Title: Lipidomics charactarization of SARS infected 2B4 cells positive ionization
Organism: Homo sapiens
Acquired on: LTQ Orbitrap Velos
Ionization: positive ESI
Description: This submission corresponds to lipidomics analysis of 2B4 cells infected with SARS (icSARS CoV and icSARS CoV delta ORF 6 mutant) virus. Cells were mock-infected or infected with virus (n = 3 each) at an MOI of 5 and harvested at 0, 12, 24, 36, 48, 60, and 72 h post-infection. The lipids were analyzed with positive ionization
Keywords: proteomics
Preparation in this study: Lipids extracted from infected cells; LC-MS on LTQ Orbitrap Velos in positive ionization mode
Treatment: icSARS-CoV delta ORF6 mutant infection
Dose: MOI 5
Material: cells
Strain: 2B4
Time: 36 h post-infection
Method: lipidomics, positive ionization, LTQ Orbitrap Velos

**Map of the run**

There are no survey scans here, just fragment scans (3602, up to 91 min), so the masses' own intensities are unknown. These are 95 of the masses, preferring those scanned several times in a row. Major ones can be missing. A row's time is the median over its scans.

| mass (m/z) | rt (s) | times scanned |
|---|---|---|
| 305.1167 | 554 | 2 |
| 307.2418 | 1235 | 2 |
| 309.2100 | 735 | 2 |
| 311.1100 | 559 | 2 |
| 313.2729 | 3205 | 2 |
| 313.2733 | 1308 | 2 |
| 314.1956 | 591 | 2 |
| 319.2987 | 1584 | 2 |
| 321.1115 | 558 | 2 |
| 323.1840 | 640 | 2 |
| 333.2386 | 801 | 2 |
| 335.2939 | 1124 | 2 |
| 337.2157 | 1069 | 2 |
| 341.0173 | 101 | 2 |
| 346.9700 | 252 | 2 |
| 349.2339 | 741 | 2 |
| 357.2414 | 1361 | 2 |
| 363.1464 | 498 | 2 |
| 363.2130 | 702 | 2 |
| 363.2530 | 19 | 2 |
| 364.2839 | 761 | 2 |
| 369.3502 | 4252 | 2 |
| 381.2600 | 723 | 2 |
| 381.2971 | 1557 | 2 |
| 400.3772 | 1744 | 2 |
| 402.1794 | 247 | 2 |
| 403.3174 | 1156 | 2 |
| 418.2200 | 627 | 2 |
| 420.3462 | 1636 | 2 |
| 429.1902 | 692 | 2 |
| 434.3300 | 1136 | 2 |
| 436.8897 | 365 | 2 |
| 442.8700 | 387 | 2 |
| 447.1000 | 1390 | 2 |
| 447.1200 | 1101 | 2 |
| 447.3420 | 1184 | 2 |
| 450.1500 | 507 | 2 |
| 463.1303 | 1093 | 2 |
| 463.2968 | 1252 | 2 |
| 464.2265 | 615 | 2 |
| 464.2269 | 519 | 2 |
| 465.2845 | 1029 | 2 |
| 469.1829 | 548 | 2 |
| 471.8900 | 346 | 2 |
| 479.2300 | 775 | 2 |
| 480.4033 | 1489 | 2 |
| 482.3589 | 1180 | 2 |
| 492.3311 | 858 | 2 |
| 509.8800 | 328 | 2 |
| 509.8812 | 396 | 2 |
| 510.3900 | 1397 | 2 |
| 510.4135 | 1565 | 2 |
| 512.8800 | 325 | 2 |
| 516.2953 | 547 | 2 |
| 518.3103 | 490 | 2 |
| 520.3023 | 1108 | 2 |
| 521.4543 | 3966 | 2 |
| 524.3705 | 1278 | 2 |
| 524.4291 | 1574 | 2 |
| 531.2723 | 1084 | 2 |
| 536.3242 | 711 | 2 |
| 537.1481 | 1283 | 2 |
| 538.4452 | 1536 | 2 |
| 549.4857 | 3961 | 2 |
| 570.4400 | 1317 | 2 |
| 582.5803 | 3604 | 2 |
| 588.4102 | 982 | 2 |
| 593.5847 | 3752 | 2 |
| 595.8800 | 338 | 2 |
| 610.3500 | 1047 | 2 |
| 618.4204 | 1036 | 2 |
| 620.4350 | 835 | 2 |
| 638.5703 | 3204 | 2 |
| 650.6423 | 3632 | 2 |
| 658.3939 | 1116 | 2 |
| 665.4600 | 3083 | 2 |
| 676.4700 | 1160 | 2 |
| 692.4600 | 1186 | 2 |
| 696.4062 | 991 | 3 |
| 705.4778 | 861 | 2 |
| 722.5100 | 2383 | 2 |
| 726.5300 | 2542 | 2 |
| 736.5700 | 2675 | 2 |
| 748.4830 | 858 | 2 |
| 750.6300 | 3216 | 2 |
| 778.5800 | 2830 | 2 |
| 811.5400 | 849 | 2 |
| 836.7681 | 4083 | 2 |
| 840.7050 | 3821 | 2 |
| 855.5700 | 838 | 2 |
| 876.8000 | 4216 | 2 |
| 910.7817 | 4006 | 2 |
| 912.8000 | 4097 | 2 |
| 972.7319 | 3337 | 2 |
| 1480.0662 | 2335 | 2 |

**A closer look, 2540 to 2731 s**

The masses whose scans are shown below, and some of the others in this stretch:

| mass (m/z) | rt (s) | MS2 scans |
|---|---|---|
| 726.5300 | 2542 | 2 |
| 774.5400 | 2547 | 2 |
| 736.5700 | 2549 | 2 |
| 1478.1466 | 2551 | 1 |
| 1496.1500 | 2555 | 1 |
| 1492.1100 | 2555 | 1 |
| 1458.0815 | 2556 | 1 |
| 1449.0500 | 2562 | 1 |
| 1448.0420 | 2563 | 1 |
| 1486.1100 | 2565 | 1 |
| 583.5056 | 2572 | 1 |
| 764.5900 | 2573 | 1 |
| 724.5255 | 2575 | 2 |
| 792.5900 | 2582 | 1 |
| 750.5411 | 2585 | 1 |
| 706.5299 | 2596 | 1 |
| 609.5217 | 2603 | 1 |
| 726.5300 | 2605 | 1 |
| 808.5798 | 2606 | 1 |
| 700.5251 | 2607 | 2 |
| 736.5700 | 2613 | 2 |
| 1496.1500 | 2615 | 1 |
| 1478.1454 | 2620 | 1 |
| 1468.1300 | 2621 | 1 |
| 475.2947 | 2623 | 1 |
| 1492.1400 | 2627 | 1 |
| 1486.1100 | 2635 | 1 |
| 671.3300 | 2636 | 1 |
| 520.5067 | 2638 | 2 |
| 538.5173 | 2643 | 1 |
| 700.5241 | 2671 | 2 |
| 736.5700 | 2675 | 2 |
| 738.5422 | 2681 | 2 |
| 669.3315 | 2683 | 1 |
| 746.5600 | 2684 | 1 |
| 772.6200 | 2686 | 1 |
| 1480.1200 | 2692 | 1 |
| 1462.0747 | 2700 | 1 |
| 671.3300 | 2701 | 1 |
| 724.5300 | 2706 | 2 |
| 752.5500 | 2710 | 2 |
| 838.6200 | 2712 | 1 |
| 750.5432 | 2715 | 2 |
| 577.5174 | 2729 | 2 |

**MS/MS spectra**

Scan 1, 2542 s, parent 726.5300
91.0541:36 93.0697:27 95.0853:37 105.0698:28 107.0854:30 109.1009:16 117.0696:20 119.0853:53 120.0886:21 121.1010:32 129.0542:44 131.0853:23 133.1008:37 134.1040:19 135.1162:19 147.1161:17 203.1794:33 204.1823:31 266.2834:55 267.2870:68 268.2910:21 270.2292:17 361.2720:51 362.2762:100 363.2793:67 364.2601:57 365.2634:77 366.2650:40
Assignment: Tentative composition C41H75NO7P+. The selected precursor is its M+2 isotope peak. (p = 0.69)

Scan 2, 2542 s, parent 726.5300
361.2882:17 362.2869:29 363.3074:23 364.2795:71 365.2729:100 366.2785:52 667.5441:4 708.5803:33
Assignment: Tentative composition C41H75NO7P+. The selected precursor is its M+2 isotope peak.

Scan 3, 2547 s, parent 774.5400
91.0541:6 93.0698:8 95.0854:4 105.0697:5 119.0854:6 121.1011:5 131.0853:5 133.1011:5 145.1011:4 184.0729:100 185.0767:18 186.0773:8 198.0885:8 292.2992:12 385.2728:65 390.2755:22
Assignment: The ion is C45H77NO7P+. (p = 0.99). Class: Glycerophospholipids.
Peak assignments: 91.0541 = C7H7+; 93.0698 = C7H9+; 95.0854 = C7H11+; 105.0697 = C8H9+; 119.0854 = C9H11+; 121.1011 = C9H13+; 131.0853 = C10H11+; 133.1011 = C10H13+; 145.1011 = C11H13+; 184.0729 = C5H15NO4P+; 198.0885 = C6H17NO4P+; 292.2992 = C20H38N+; 390.2755 = C20H41NO4P+

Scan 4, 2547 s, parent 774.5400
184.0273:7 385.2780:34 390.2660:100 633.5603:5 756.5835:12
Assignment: The ion is C45H77NO7P+. (p = 0.97). Class: Glycerophospholipids. A better scan would help confirm this.
Peak assignments: 633.5603 = C44H73O2+

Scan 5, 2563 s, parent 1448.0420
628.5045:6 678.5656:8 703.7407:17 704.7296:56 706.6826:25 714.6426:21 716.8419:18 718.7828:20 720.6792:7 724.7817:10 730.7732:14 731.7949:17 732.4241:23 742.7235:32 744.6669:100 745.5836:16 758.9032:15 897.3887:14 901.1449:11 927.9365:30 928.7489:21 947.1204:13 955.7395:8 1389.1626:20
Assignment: Tentative composition C82H149N2O14P2+. This ion alone may not settle the call. Some main peaks are unassigned, so the spectrum may be mixed.

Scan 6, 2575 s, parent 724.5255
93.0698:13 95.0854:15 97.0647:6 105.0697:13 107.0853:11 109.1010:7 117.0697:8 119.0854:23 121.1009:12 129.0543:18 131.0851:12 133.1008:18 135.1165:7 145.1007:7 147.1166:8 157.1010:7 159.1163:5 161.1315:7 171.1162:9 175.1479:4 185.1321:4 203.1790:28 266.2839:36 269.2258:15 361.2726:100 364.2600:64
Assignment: The ion is C41H75NO7P+. (p = 1.00). Class: Glycerophospholipids.
Peak assignments: 93.0698 = C7H9+; 95.0854 = C7H11+; 97.0647 = C6H9O+; 105.0697 = C8H9+; 107.0853 = C8H11+; 109.1010 = C8H13+; 117.0697 = C9H9+; 119.0854 = C9H11+; 121.1009 = C9H13+; 129.0543 = C6H9O3+; 131.0851 = C10H11+; 133.1008 = C10H13+; 135.1165 = C10H15+; 145.1007 = C11H13+; 147.1166 = C11H15+; 157.1010 = C12H13+; 159.1163 = C12H15+; 161.1315 = C12H17+; 171.1162 = C13H15+; 175.1479 = C13H19+; 185.1321 = C14H17+; 203.1790 = C15H23+; 266.2839 = C18H36N+; 269.2258 = C20H29+; 361.2726 = C23H37O3+; 364.2600 = C18H39NO4P+

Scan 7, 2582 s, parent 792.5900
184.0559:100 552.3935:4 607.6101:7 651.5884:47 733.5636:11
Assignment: Tentative composition C46H83NO7P+. A better scan would help confirm this. Some main peaks are unassigned, so the spectrum may be mixed.

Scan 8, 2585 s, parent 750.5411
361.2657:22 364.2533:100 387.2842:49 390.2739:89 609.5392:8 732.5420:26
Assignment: The ion is C43H77NO7P+. (p = 0.98). Class: Glycerophospholipids.
Peak assignments: 390.2739 = C24H38O4+•

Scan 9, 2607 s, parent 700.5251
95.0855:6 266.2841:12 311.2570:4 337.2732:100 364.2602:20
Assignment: PE O-34:3, C39H74NO7P, [M+H]+ (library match). Belongs to ether phosphatidylethanolamine.
Peak assignments: 95.0855 = C7H11+; 266.2841 = C18H36N+; 337.2732 = C21H37O3+; 364.2602 = C18H39NO4P+

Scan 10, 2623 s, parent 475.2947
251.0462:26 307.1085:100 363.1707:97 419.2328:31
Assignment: C28H44O4P+; most likely C28H43O4P as [M+H]+. No structure assigned. (p = 0.99). Class: Organic phosphoric acids and derivatives.
Peak assignments: 251.0462 = C12H12O4P+; 307.1085 = C16H20O4P+; 363.1707 = C20H28O4P+; 419.2328 = C24H36O4P+ (C4H8 lost)
Ranked candidates for C28H43O4P [M+H]+: 0.36 bis(2,4-ditert-butylphenyl) hydrogen phosphate, CC(C)(C)c1ccc(OP(=O)(O)Oc2ccc(C(C)(C)C)cc2C(C)(C)C)c(C(C)(C)C)c1; 0.64 other

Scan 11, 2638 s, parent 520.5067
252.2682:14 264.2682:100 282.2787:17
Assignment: A weak lead: Cer 34:1;O2, C34H67NO3, [M+H-H2O]+. (p = 0.57).
Peak assignments: 252.2682 = C17H34N+; 264.2682 = C18H34N+; 282.2787 = C18H36NO+

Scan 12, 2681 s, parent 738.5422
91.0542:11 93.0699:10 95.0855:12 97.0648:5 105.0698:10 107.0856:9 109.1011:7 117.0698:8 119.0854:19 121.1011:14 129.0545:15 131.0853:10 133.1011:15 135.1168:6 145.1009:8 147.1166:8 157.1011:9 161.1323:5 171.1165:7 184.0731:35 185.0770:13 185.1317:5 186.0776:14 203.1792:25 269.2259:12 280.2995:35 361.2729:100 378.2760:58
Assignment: The ion is C42H77NO7P+. (p = 1.00). Class: Glycerophospholipids.
Peak assignments: 91.0542 = C7H7+; 93.0699 = C7H9+; 95.0855 = C7H11+; 97.0648 = C6H9O+; 105.0698 = C8H9+; 107.0856 = C8H11+; 109.1011 = C8H13+; 117.0698 = C9H9+; 119.0854 = C9H11+; 121.1011 = C9H13+; 129.0545 = C6H9O3+; 131.0853 = C10H11+; 133.1011 = C10H13+; 135.1168 = C10H15+; 145.1009 = C11H13+; 147.1166 = C11H15+; 157.1011 = C12H13+; 161.1323 = C12H17+; 171.1165 = C13H15+; 184.0731 = C5H15NO4P+; 185.1317 = C14H17+; 203.1792 = C15H23+; 269.2259 = C20H29+; 280.2995 = C19H38N+; 361.2729 = C23H37O3+; 378.2760 = C19H41NO4P+

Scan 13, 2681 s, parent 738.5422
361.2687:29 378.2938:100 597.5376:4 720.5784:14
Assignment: Tentative composition C42H77NO7P+. A better scan would help confirm this.

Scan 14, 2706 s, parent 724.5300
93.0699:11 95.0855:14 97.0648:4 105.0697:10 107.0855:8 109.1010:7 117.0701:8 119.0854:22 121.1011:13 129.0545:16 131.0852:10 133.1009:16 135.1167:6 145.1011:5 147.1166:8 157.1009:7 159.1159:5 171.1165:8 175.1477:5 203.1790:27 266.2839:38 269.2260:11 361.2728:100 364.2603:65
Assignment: The ion is C41H75NO7P+. (p = 1.00). Class: Glycerophospholipids.
Peak assignments: 93.0699 = C7H9+; 95.0855 = C7H11+; 97.0648 = C6H9O+; 105.0697 = C8H9+; 107.0855 = C8H11+; 109.1010 = C8H13+; 117.0701 = C9H9+; 119.0854 = C9H11+; 121.1011 = C9H13+; 129.0545 = C6H9O3+; 131.0852 = C10H11+; 133.1009 = C10H13+; 135.1167 = C10H15+; 145.1011 = C11H13+; 147.1166 = C11H15+; 157.1009 = C12H13+; 159.1159 = C12H15+; 171.1165 = C13H15+; 175.1477 = C13H19+; 203.1790 = C15H23+; 266.2839 = C18H36N+; 269.2260 = C20H29+; 361.2728 = C23H37O3+; 364.2603 = C18H39NO4P+

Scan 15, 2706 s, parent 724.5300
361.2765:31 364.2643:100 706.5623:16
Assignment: Tentative composition C41H75NO7P+. (p = 0.83). Class: Glycerophospholipids.
Peak assignments: 361.2765 = C26H35N+•; 364.2643 = C25H34NO+

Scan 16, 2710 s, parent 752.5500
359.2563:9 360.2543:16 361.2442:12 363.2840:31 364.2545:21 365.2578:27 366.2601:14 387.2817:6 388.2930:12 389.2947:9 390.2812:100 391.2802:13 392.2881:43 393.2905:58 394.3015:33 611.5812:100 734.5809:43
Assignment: Tentative composition C43H77NO7P+. The selected precursor is its M+2 isotope peak.

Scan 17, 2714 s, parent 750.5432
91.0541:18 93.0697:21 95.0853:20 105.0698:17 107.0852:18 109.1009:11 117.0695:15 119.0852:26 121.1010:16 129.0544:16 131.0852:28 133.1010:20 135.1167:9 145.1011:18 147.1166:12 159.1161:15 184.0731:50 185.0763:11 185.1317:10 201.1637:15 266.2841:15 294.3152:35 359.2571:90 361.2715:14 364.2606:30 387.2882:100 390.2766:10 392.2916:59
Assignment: The ion is C43H77NO7P+. (p = 1.00). Class: Glycerophospholipids.
Peak assignments: 91.0541 = C7H7+; 93.0697 = C7H9+; 95.0853 = C7H11+; 105.0698 = C8H9+; 107.0852 = C8H11+; 109.1009 = C8H13+; 117.0695 = C9H9+; 119.0852 = C9H11+; 121.1010 = C9H13+; 129.0544 = C6H9O3+; 131.0852 = C10H11+; 133.1010 = C10H13+; 135.1167 = C10H15+; 145.1011 = C11H13+; 147.1166 = C11H15+; 159.1161 = C12H15+; 184.0731 = C5H15NO4P+; 185.1317 = C14H17+; 201.1637 = C15H21+; 266.2841 = C18H36N+; 294.3152 = C20H40N+; 359.2571 = C23H35O3+; 361.2715 = C23H37O3+; 364.2606 = C18H39NO4P+; 387.2882 = C25H39O3+; 392.2916 = C20H43NO4P+

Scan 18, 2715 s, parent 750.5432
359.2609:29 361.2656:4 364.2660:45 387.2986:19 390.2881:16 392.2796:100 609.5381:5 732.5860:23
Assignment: Tentative composition C43H77NO7P+. A better scan would help confirm this. (p = 0.73).
Peak assignments: 359.2609 = C26H33N+•; 392.2796 = C23H38NO4+; 609.5381 = C38H74O3P+

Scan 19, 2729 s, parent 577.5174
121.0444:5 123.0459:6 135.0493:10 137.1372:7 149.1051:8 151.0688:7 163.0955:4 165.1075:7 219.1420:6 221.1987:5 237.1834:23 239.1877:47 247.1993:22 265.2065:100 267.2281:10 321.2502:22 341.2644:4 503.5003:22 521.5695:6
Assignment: The ion is C37H69O4+. A better scan would help confirm this.

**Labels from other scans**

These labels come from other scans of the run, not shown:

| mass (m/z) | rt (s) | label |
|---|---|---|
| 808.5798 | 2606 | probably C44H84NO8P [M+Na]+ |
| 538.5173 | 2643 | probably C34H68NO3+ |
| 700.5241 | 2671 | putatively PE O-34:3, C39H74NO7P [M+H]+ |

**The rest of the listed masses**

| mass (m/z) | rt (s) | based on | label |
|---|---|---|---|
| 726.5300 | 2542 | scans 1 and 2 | perhaps an isotope peak of C41H75NO7P+ |
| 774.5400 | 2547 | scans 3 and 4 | C45H77NO7P+ |
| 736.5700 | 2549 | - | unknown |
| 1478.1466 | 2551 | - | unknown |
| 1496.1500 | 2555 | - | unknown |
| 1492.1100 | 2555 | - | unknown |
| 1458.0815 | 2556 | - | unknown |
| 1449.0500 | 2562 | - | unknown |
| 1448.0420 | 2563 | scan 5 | tentatively C82H149N2O14P2+ (the spectrum may be mixed) |
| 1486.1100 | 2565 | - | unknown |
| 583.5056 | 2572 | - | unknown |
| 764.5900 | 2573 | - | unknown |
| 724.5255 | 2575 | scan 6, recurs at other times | C41H75NO7P+ (perhaps background, or a peak's tail) |
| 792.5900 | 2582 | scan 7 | tentatively C46H83NO7P+ (the spectrum may be mixed) |
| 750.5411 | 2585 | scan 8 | C43H77NO7P+ |
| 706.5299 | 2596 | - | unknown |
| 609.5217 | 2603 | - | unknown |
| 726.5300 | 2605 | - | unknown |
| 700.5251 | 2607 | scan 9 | putatively PE O-34:3, C39H74NO7P [M+H]+ |
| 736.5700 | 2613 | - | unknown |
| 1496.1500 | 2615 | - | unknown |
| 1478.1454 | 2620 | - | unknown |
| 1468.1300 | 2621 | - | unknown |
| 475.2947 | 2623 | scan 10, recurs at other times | probably C28H43O4P [M+H]+ (perhaps background, or a peak's tail) |
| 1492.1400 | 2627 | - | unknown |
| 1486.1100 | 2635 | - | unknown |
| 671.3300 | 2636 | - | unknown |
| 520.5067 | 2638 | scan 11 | tentatively Cer 34:1;O2, C34H67NO3 [M+H-H2O]+ |
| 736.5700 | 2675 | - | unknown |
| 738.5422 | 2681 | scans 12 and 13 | C42H77NO7P+ |
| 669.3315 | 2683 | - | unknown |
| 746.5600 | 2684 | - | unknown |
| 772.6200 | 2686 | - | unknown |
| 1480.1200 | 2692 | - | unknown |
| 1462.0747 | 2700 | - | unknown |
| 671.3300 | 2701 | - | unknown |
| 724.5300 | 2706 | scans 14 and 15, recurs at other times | C41H75NO7P+ (perhaps background, or a peak's tail) |
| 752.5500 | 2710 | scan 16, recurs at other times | perhaps an isotope peak of C43H77NO7P+ (perhaps background, or a peak's tail) |
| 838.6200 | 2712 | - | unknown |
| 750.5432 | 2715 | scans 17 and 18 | C43H77NO7P+ |
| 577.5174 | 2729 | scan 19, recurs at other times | probably C37H69O4+ (perhaps background, or a peak's tail) |